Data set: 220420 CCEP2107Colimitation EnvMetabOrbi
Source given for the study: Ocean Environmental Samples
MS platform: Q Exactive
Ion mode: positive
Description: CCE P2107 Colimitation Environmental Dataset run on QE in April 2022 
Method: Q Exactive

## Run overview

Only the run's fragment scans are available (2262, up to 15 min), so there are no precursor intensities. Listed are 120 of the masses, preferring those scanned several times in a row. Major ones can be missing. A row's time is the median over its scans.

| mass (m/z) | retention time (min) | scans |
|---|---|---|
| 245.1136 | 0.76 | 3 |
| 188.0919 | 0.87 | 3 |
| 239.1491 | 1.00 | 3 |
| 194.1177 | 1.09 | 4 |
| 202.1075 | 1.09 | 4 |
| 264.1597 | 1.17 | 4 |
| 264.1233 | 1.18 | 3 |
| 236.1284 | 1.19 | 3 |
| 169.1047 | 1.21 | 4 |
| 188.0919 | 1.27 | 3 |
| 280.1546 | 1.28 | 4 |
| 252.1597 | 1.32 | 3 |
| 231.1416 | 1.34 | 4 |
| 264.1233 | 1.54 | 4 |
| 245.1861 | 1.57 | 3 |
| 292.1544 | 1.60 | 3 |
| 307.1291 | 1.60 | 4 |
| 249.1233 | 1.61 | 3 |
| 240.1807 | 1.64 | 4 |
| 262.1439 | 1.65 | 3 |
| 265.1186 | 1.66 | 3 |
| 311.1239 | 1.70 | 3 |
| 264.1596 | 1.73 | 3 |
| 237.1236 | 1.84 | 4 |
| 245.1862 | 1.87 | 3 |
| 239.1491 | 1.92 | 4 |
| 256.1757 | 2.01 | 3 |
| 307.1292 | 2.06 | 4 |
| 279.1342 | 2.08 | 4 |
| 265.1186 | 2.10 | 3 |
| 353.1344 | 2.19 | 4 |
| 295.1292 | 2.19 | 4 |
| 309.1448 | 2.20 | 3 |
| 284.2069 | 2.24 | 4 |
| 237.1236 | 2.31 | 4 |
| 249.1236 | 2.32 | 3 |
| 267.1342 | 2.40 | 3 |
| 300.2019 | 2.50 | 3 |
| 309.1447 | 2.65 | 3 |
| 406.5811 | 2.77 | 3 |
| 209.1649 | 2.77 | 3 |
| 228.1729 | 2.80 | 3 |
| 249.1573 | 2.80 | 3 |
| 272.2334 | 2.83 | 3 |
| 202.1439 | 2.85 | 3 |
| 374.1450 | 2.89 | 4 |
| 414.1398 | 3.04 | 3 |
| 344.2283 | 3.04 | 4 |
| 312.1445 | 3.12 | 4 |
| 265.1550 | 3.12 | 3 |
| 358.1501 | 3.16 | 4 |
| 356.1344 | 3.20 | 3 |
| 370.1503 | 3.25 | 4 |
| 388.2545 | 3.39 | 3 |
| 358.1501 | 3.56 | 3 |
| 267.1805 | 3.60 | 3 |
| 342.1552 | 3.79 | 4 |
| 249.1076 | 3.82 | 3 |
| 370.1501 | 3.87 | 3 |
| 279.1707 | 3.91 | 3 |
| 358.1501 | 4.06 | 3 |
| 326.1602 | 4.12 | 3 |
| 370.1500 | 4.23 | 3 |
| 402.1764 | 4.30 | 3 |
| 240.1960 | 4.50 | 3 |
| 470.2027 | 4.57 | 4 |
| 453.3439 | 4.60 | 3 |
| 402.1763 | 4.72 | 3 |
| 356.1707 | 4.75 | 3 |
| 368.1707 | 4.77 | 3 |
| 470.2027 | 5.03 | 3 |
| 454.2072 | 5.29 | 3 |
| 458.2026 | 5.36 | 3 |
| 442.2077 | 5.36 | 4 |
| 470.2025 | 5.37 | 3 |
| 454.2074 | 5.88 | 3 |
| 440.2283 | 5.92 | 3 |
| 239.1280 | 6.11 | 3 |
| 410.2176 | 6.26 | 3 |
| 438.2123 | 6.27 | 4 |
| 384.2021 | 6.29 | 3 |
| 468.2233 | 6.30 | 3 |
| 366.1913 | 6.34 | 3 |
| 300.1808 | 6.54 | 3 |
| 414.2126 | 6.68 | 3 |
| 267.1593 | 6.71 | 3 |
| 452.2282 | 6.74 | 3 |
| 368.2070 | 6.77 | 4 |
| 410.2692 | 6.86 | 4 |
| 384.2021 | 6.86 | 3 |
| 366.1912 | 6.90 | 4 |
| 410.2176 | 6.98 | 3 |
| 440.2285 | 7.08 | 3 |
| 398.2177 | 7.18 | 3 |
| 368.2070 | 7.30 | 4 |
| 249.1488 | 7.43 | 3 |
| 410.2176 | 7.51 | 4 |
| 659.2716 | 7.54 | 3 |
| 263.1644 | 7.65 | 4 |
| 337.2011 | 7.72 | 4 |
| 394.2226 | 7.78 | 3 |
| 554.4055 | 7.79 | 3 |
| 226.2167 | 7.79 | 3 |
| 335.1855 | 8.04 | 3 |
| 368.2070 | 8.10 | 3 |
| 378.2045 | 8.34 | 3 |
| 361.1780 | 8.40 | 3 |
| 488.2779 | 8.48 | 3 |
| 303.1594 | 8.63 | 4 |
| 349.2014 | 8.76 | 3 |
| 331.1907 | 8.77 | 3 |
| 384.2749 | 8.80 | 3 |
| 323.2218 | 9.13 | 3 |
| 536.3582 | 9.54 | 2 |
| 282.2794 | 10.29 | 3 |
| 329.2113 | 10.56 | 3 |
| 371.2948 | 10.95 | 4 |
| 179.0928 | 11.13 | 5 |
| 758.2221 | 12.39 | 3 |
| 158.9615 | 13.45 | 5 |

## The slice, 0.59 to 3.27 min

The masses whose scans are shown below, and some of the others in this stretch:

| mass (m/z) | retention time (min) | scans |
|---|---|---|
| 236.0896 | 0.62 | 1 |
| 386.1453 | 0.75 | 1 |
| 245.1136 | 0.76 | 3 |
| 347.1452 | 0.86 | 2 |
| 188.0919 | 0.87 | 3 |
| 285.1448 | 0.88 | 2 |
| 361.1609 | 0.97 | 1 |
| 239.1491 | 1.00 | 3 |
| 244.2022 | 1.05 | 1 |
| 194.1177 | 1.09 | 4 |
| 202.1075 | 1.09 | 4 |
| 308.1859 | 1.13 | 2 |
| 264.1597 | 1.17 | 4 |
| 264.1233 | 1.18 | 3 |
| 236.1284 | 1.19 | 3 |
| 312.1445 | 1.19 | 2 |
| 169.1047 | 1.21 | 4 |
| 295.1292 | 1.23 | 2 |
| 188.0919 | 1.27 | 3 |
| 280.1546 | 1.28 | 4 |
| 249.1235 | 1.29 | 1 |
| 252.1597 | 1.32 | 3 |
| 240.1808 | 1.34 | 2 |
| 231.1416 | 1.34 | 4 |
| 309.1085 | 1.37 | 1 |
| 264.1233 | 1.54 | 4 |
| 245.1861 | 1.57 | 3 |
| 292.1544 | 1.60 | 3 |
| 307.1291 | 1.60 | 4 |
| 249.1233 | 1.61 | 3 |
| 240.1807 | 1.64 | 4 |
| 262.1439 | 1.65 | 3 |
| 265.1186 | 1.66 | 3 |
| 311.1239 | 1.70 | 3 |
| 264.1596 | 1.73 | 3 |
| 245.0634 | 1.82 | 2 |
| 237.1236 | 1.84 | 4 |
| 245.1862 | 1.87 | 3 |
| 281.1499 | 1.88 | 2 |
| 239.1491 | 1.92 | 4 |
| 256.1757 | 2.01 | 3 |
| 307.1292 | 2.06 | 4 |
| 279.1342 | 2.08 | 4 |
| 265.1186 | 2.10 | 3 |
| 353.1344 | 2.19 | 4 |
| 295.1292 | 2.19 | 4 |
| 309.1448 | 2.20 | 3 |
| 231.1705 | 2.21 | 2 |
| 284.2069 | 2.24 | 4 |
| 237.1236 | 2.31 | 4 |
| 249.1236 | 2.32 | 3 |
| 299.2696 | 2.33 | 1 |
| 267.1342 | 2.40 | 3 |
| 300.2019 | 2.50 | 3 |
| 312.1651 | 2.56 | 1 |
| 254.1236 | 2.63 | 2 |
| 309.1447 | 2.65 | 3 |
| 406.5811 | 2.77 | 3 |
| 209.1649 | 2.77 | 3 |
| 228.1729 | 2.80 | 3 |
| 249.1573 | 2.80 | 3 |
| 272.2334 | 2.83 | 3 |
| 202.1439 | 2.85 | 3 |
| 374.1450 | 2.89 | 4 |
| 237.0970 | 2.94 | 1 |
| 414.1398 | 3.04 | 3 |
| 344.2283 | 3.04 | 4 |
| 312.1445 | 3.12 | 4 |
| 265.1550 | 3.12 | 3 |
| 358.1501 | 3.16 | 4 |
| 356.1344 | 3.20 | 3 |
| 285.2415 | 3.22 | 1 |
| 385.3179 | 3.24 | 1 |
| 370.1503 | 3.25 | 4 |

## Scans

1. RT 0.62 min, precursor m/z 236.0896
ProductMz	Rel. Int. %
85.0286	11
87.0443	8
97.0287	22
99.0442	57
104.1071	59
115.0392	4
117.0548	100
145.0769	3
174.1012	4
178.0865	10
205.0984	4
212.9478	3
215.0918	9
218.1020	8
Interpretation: Best ion formula, uncertain: C10H15NNaO4+. This ion alone may not settle the call.
Assigned peaks:
178.0865 C10H12NO2+
117.0548 C5H9O3+ loss of C5H6NNaO
99.0442 C5H7O2+ loss of C5H8NNaO2
97.0287 C5H5O2+ loss of C5H10NNaO2
87.0443 C4H7O2+ loss of C6H8NNaO2
85.0286 C4H5O2+ loss of C6H10NNaO2

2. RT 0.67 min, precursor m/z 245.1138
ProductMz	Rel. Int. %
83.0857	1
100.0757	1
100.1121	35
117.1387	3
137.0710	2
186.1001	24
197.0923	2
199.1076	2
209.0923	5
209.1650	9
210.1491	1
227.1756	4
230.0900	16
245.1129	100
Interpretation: [M+H]+ of C10H16N2O5; best candidate, uncertain: palythine, COC1C(=N)CC(O)(CO)CC1=NCC(=O)O. Likely class: Carboxylic acids and derivatives.
Possible structures for C10H16N2O5 [M+H]+ (probability):
palythine, COC1C(=N)CC(O)(CO)CC1=NCC(=O)O: 0.68
not listed: 0.32
Assigned peaks:
245.1129 precursor
230.0900 C9H14N2O5+•
209.0923 C10H13N2O3+ loss of 2 H2O
199.1076 C9H15N2O3+ loss of CH2O2
197.0923 C9H13N2O3+ loss of CH4O2
137.0710 C7H9N2O+ loss of C3H8O4
100.1121 C6H14N+ loss of C4H3NO5
83.0857 C6H11+ loss of C4H6N2O5

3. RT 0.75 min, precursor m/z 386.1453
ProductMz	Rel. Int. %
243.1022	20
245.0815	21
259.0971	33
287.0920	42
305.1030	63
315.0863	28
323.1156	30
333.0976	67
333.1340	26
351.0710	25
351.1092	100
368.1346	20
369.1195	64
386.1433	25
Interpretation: The ion is C17H24NO9+.
Assigned peaks:
386.1433 precursor
369.1195 C17H21O9+ loss of NH3
368.1346 C17H22NO8+ loss of H2O
333.0976 C17H17O7+ loss of 2 H2O + NH3
315.0863 C17H15O6+
305.1030 C16H17O6+
287.0920 C16H15O5+
259.0971 C15H15O4+
245.0815 C14H13O4+
243.1022 C15H15O3+

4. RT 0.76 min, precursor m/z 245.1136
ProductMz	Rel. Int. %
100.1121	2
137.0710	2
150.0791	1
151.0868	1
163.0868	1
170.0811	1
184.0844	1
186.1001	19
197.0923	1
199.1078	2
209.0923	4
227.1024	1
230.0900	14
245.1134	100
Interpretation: [M+H]+ of C10H16N2O5, probably Palythine, COC1=C(NCC(=O)O)CC(O)(CO)CC1=N. Likely class: Carboxylic acids and derivatives.
Possible structures for C10H16N2O5 [M+H]+ (probability):
Palythine, COC1=C(NCC(=O)O)CC(O)(CO)CC1=N: 0.79
not listed: 0.21
Assigned peaks:
245.1134 precursor
230.0900 C9H14N2O5+•
227.1024 C10H15N2O4+ loss of H2O
209.0923 C10H13N2O3+ loss of 2 H2O
199.1078 C9H15N2O3+ loss of CH2O2
197.0923 C9H13N2O3+ loss of CH4O2
163.0868 C9H11N2O+
151.0868 C8H11N2O+ loss of C2H6O4
137.0710 C7H9N2O+ loss of C3H8O4
100.1121 C6H14N+ loss of C4H3NO5

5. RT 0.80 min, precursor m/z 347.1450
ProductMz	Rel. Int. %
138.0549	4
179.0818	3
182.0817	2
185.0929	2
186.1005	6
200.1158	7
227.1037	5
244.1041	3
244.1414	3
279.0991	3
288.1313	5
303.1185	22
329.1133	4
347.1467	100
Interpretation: [M+H]+ of C14H22N2O8, probably Porphyra-334, COC1=C(NC(C(=O)O)C(C)O)CC(O)(CO)CC1=NCC(=O)O. Likely class: Carboxylic acids and derivatives.
Possible structures for C14H22N2O8 [M+H]+ (probability):
Porphyra-334, COC1=C(NC(C(=O)O)C(C)O)CC(O)(CO)CC1=NCC(=O)O: 0.73
not listed: 0.27
Assigned peaks:
347.1467 precursor
303.1185 C12H19N2O7+ loss of C2H4O
288.1313 C12H20N2O6+•
227.1037 C10H15N2O4+ loss of C4H8O4
185.0929 C8H13N2O3+ loss of C6H10O5
182.0817 C9H12NO3+ loss of C5H11NO5
179.0818 C9H11N2O2+ loss of C5H12O6
138.0549 C7H8NO2+

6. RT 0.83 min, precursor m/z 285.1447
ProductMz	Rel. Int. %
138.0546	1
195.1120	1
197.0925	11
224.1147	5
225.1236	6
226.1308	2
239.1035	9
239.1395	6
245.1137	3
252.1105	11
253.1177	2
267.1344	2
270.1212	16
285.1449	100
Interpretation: [M+H]+ of C13H20N2O5, probably Palythene, CC=CNC1=C(OC)C(=NCC(=O)O)CC(O)(CO)C1. Likely class: Carboxylic acids and derivatives.
Possible structures for C13H20N2O5 [M+H]+ (probability):
Palythene, CC=CNC1=C(OC)C(=NCC(=O)O)CC(O)(CO)C1: 0.74
not listed: 0.26
Assigned peaks:
285.1449 precursor
270.1212 C12H18N2O5+•
267.1344 C13H19N2O4+ loss of H2O
253.1177 C12H17N2O4+ loss of CH4O
252.1105 C12H16N2O4+•
245.1137 C10H17N2O5+ loss of C3H4
239.1395 C12H19N2O3+ loss of CH2O2
239.1035 C11H15N2O4+ loss of C2H6O
226.1308 C11H18N2O3+•
225.1236 C11H17N2O3+ loss of C2H4O2
197.0925 C9H13N2O3+ loss of C4H8O2
138.0546 C7H8NO2+ loss of C6H13NO3

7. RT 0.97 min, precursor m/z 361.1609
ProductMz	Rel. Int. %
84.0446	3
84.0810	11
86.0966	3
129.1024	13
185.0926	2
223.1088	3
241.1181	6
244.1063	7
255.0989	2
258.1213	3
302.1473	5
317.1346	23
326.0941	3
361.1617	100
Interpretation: Likely formula C15H24N2O8 ([M+H]+, ion C15H25N2O8+). Likely class: Carboxylic acids and derivatives.
Possible structures for C15H24N2O8 [M+H]+ (probability):
COC1=C(NC(C(=O)O)C(C)O)CC(O)(CO)CC1=NC=C(O)CO (in silico): 0.13
COC1=C(NCC(C)=O)CC(O)(CO)C(O)C1=NC(C(=O)O)C(C)O: 0.05
not listed: 0.82
Assigned peaks:
361.1617 precursor
317.1346 C13H21N2O7+ loss of C2H4O
302.1473 C13H22N2O6+•
258.1213 C11H18N2O5+•
244.1063 C10H16N2O5+•
241.1181 C11H17N2O4+ loss of C4H8O4
223.1088 C11H15N2O3+ loss of C4H10O5
185.0926 C8H13N2O3+ loss of C7H12O5
129.1024 C6H13N2O+
86.0966 C5H12N+
84.0810 C5H10N+
84.0446 C4H6NO+

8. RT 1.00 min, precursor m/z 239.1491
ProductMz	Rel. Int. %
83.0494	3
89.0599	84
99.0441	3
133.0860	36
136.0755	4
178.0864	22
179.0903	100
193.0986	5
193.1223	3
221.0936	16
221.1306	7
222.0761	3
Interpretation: Small ions: 89.0599 C4H9O2+. Possible markers: 89.0599 (polyethylene glycol unit). No confident formula. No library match.

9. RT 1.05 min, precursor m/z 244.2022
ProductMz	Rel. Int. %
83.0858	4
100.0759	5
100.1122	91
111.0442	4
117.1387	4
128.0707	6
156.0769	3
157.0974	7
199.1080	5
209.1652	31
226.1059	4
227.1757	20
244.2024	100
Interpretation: Likely formula C12H25N3O2 ([M+H]+, ion C12H26N3O2+).
Possible structures for C12H25N3O2 [M+H]+ (probability):
N'-(6-aminohexyl)hexanediamide, NCCCCCCNC(=O)CCCCC(N)=O: 0.52
not listed: 0.48
Assigned peaks:
244.2024 precursor
227.1757 C12H23N2O2+ loss of NH3
209.1652 C12H21N2O+ loss of H2O + NH3
157.0974 C7H13N2O2+ loss of C5H13N
128.0707 C6H10NO2+ loss of C6H16N2
117.1387 C6H17N2+ loss of C6H9NO2
100.1122 C6H14N+ loss of C6H12N2O2
100.0759 C5H10NO+ loss of C7H16N2O

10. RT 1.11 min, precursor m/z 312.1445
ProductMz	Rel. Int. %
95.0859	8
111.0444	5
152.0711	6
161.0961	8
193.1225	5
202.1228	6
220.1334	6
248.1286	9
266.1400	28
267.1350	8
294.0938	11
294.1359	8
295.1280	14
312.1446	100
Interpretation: The ion is C15H22NO6+.
Assigned peaks:
312.1446 precursor
248.1286 C14H18NO3+ loss of CH2O2 + H2O
220.1334 C13H18NO2+ loss of C2H4O4
202.1228 C13H16NO+ loss of C2H6O5
193.1225 C12H17O2+ loss of C3H5NO4
161.0961 C11H13O+ loss of C4H9NO5
152.0711 C8H10NO2+ loss of C7H12O4
111.0444 C6H7O2+
95.0859 C7H11+

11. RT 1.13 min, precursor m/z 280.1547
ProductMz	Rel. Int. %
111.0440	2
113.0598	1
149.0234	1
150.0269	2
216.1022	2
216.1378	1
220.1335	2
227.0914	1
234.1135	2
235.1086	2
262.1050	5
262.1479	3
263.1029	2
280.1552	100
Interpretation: Best ion formula, uncertain: C15H22NO4+.
Assigned peaks:
280.1552 precursor
234.1135 C13H16NO3+ loss of C2H6O
220.1335 C13H18NO2+ loss of C2H4O2
216.1378 C14H18NO+ loss of CH2O2 + H2O
216.1022 C13H14NO2+
149.0234 C8H5O3+ loss of C7H17NO
113.0598 C6H9O2+ loss of C9H13NO2
111.0440 C6H7O2+ loss of C9H15NO2

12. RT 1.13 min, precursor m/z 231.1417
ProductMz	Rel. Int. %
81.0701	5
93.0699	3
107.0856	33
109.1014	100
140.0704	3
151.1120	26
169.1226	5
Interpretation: Best ion formula, uncertain: C12H23O2S+. This spectrum alone may not be enough to confirm it.
Assigned peaks:
169.1226 C10H17O2+ loss of C2H6S
151.1120 C10H15O+
109.1014 C8H13+ loss of C4H10O2S
107.0856 C8H11+
81.0701 C6H9+ loss of C6H14O2S

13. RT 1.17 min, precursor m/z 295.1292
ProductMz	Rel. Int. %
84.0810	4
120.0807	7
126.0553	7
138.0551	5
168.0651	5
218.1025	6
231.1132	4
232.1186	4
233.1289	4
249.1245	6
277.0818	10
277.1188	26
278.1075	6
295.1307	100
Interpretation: Likely formula C14H18N2O5 ([M+H]+, ion C14H19N2O5+).
Possible structures for C14H18N2O5 [M+H]+ (probability):
Glutamylphenylalanine, NC(CCC(=O)NC(Cc1ccccc1)C(=O)O)C(=O)O: 0.16
NC(CCC(=O)O)C(=O)OC(=O)C(N)Cc1ccccc1: 0.05
NC(CCC(=O)OC(=O)C(N)Cc1ccccc1)C(=O)O: 0.03
not listed: 0.76
Assigned peaks:
295.1307 precursor
277.1188 C14H17N2O4+ loss of H2O
249.1245 C13H17N2O3+ loss of CH2O2
233.1289 C13H17N2O2+ loss of CH2O3
231.1132 C13H15N2O2+ loss of CH2O2 + H2O
218.1025 C9H16NO5+ loss of C5H3N
168.0651 C8H10NO3+ loss of C6H9NO2
138.0551 C7H8NO2+ loss of C7H11NO3
126.0553 C6H8NO2+ loss of C8H11NO3
120.0807 C8H10N+ loss of C6H9NO5
84.0810 C5H10N+

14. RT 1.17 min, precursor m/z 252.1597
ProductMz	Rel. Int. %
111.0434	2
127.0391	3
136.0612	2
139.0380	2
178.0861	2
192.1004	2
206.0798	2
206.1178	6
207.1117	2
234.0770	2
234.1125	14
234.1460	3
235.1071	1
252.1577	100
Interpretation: Losses from the precursor: C2H6O to 206.1178. Small ions: 127.0391 C6H7O3+. No confident formula. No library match.

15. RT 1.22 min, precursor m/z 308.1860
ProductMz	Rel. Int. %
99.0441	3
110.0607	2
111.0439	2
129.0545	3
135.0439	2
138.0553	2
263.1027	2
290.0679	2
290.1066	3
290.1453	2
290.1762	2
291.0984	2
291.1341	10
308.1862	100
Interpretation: Best ion formula, uncertain: C17H26NO4+.
Assigned peaks:
308.1862 precursor
290.1762 C17H24NO3+ loss of H2O
138.0553 C7H8NO2+ loss of C10H18O2
135.0439 C8H7O2+ loss of C9H19NO2
129.0545 C6H9O3+ loss of C11H17NO
111.0439 C6H7O2+ loss of C11H19NO2
110.0607 C6H8NO+ loss of C11H18O3
99.0441 C5H7O2+

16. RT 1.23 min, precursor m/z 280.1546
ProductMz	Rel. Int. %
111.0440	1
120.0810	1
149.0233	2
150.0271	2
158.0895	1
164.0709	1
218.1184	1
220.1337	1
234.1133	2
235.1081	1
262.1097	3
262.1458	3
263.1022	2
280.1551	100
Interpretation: Best ion formula, uncertain: C15H22NO4+.
Assigned peaks:
280.1551 precursor
234.1133 C13H16NO3+ loss of C2H6O
220.1337 C13H18NO2+ loss of C2H4O2
218.1184 C13H16NO2+ loss of C2H6O2
164.0709 C9H10NO2+ loss of C6H12O2
149.0233 C8H5O3+ loss of C7H17NO
120.0810 C8H10N+ loss of C7H12O4
111.0440 C6H7O2+ loss of C9H15NO2

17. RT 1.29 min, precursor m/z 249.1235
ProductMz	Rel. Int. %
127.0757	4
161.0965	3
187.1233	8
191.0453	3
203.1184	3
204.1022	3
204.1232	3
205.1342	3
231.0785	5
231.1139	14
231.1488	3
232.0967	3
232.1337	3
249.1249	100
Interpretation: Likely formula C13H16N2O3 ([M+H]+, ion C13H17N2O3+).
Assigned peaks:
249.1249 precursor
232.0967 C13H14NO3+ loss of NH3
231.1139 C13H15N2O2+ loss of H2O
205.1342 C12H17N2O+ loss of CO2
204.1022 C12H14NO2+ loss of CH3NO
203.1184 C12H15N2O+ loss of CH2O2
191.0453 C9H7N2O3+ loss of C4H10
187.1233 C12H15N2+ loss of CH2O3
161.0965 C11H13O+ loss of C2H4N2O2
127.0757 C7H11O2+ loss of C6H6N2O

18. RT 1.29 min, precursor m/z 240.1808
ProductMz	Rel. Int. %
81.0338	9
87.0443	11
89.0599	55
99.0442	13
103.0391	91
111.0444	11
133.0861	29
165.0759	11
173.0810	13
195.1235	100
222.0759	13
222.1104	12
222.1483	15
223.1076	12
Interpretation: Likely formula C10H22O5 ([M+NH4]+, ion C10H26NO5+).
Assigned peaks:
195.1235 C8H19O5+ loss of C2H7N
111.0444 C6H7O2+
103.0391 C4H7O3+
99.0442 C5H7O2+
89.0599 C4H9O2+
87.0443 C4H7O2+
81.0338 C5H5O+

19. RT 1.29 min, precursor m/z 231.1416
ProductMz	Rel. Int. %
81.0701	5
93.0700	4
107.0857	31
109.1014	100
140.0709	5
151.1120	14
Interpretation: Candidate ion formulas, none certain: C12H23O2S+ 0.85. If C12H23O2S+: assigned product ions: 151.1120 C10H15O+, 109.1014 C8H13+, 107.0857 C8H11+, 81.0701 C6H9+. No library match.

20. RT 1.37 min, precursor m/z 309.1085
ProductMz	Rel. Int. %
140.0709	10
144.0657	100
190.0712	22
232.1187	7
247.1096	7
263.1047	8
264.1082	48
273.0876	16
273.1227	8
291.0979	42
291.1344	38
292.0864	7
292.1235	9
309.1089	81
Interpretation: The ion is C14H17N2O6+.
Assigned peaks:
309.1089 precursor
291.0979 C14H15N2O5+ loss of H2O
273.0876 C14H13N2O4+ loss of 2 H2O
190.0712 C7H12NO5+ loss of C7H5NO
144.0657 C6H10NO3+ loss of C8H7NO3
140.0709 C7H10NO2+ loss of C7H7NO4

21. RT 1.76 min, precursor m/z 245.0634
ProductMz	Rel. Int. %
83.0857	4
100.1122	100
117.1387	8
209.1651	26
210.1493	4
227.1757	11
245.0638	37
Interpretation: No confident formula. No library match.

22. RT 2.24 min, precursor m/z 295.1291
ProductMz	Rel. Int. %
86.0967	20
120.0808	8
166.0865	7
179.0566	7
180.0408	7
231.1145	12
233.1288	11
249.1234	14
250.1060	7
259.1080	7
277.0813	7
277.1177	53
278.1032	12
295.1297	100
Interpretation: Likely formula C14H18N2O5 ([M+H]+, ion C14H19N2O5+).
Assigned peaks:
295.1297 precursor
278.1032 C14H16NO5+ loss of NH3
277.1177 C14H17N2O4+ loss of H2O
259.1080 C14H15N2O3+ loss of 2 H2O
249.1234 C13H17N2O3+ loss of CH2O2
233.1288 C13H17N2O2+ loss of CH2O3
166.0865 C9H12NO2+ loss of C5H7NO3
120.0808 C8H10N+ loss of C6H9NO5
86.0967 C5H12N+

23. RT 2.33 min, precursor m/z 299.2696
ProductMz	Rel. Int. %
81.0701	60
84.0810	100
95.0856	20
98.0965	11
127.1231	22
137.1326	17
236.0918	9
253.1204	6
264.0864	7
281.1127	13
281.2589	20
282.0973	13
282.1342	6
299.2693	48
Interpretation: The ion is C17H35N2O2+.
Assigned peaks:
299.2693 precursor
281.2589 C17H33N2O+ loss of H2O
137.1326 C10H17+ loss of C7H18N2O2
127.1231 C7H15N2+ loss of C10H20O2
98.0965 C6H12N+
95.0856 C7H11+
84.0810 C5H10N+
81.0701 C6H9+

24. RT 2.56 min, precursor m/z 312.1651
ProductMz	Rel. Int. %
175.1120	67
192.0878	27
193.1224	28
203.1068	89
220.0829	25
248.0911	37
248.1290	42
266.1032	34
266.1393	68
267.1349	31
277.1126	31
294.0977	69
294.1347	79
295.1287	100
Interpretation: Best ion formula, uncertain: C12H26NO8+. This spectrum alone may not be enough to confirm it.

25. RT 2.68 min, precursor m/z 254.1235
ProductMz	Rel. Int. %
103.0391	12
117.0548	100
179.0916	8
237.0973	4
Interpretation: Likely formula C9H16O7 ([M+NH4]+, ion C9H20NO7+). Likely class: Carboxylic acids and derivatives.
Assigned peaks:
179.0916 C7H15O5+ loss of C2H5NO2
117.0548 C5H9O3+ loss of C4H11NO4
103.0391 C4H7O3+ loss of C5H13NO4

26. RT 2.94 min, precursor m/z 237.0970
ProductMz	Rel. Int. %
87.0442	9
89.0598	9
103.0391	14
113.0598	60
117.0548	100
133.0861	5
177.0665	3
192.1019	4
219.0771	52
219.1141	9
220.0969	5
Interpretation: Likely formula C9H16O7 ([M+H]+, ion C9H17O7+).
Assigned peaks:
117.0548 C5H9O3+ loss of C4H8O4
113.0598 C6H9O2+ loss of C3H8O5
103.0391 C4H7O3+ loss of C5H10O4
89.0598 C4H9O2+ loss of C5H8O5
87.0442 C4H7O2+ loss of C5H10O5

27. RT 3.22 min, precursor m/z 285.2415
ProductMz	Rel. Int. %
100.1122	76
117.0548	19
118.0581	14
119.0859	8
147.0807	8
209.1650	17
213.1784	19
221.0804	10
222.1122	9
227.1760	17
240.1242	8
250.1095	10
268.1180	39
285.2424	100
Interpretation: Small ions: 117.0548 C5H9O3+. No confident formula. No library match.

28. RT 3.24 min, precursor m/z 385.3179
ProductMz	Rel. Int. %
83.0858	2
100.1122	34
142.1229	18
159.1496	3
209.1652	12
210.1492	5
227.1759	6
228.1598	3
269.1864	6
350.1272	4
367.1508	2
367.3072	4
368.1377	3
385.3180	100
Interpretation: Likely formula C20H40N4O3 ([M+H]+, ion C20H41N4O3+). Likely class: Carboxylic acids and derivatives.
Possible structures for C20H40N4O3 [M+H]+ (probability):
CC(=O)NCCCCCCNC(=O)CCCCC(=O)NCCCCCCN (in silico): 0.19
not listed: 0.81
Assigned peaks:
385.3180 precursor
367.3072 C20H39N4O2+ loss of H2O
269.1864 C14H25N2O3+ loss of C6H16N2
228.1598 C12H22NO3+ loss of C8H19N3
227.1759 C12H23N2O2+ loss of C8H18N2O
210.1492 C12H20NO2+ loss of C8H21N3O
209.1652 C12H21N2O+ loss of C8H20N2O2
159.1496 C8H19N2O+
142.1229 C8H16NO+
100.1122 C6H14N+
83.0858 C6H11+

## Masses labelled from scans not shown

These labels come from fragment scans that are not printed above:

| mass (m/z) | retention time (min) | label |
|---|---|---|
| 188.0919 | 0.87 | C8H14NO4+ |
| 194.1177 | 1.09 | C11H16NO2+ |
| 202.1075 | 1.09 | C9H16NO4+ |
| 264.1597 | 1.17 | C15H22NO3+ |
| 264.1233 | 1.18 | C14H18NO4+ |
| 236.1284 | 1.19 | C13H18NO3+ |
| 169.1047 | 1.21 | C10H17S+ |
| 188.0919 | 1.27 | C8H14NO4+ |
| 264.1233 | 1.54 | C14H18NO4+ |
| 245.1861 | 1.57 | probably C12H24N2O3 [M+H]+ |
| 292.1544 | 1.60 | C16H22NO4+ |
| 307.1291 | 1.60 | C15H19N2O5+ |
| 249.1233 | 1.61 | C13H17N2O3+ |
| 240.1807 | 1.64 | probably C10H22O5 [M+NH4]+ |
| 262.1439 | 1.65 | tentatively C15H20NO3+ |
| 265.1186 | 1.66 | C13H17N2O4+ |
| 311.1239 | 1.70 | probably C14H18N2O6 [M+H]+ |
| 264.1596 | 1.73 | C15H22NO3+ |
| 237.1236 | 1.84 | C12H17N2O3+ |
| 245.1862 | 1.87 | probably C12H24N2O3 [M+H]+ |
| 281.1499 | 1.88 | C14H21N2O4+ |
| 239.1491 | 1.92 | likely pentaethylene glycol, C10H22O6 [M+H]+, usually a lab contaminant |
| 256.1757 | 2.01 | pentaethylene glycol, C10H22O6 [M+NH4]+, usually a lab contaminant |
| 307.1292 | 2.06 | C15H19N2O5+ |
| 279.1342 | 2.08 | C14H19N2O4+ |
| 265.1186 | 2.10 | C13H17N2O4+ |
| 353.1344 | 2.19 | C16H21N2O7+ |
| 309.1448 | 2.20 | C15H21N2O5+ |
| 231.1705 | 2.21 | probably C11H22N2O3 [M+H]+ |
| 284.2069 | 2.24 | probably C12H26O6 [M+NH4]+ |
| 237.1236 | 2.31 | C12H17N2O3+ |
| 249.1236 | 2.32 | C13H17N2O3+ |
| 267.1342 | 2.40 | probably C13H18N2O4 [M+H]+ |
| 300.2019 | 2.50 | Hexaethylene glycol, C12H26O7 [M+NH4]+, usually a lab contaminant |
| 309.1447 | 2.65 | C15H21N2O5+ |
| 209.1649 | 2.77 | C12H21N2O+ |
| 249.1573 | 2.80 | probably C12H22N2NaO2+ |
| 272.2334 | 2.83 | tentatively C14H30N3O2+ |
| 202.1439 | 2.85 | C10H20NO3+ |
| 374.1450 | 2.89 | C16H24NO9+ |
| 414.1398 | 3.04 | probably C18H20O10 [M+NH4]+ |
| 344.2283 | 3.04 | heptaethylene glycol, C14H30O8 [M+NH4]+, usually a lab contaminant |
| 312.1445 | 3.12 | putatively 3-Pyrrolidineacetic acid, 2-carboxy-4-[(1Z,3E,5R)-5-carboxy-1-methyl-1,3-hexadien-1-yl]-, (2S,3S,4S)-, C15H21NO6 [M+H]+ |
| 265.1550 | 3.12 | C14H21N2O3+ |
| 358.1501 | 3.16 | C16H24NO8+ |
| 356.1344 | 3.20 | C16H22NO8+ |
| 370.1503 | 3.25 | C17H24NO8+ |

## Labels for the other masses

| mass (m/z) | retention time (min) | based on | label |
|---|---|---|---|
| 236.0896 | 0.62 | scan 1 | tentatively C10H15NNaO4+ |
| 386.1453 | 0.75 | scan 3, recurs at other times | C17H24NO9+ (perhaps background, or a peak's tail) |
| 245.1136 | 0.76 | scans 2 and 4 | likely Palythine, C10H16N2O5 [M+H]+ |
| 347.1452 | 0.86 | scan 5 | likely Porphyra-334, C14H22N2O8 [M+H]+ |
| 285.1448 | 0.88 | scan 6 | likely Palythene, C13H20N2O5 [M+H]+ |
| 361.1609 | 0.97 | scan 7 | probably C15H24N2O8 [M+H]+ |
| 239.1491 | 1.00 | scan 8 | no label |
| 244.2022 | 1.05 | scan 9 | probably C12H25N3O2 [M+H]+ |
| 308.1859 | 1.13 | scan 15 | tentatively C17H26NO4+ |
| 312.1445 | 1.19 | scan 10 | C15H22NO6+ |
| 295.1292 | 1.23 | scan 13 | probably C14H18N2O5 [M+H]+ |
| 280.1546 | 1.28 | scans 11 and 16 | tentatively C15H22NO4+ |
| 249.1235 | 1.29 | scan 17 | probably C13H16N2O3 [M+H]+ |
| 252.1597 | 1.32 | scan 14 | no label |
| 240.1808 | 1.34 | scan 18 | probably C10H22O5 [M+NH4]+ |
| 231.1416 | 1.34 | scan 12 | tentatively C12H23O2S+ |
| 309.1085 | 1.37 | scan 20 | C14H17N2O6+ |
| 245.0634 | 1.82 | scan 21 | no label |
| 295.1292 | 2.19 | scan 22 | probably C14H18N2O5 [M+H]+ |
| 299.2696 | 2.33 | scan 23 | C17H35N2O2+ |
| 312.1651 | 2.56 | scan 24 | tentatively C12H26NO8+ |
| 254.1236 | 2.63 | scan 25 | probably C9H16O7 [M+NH4]+ |
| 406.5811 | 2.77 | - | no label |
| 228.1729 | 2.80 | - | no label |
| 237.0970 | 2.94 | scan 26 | probably C9H16O7 [M+H]+ |
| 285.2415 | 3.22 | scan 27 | no label |
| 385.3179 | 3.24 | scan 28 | probably C20H40N4O3 [M+H]+ |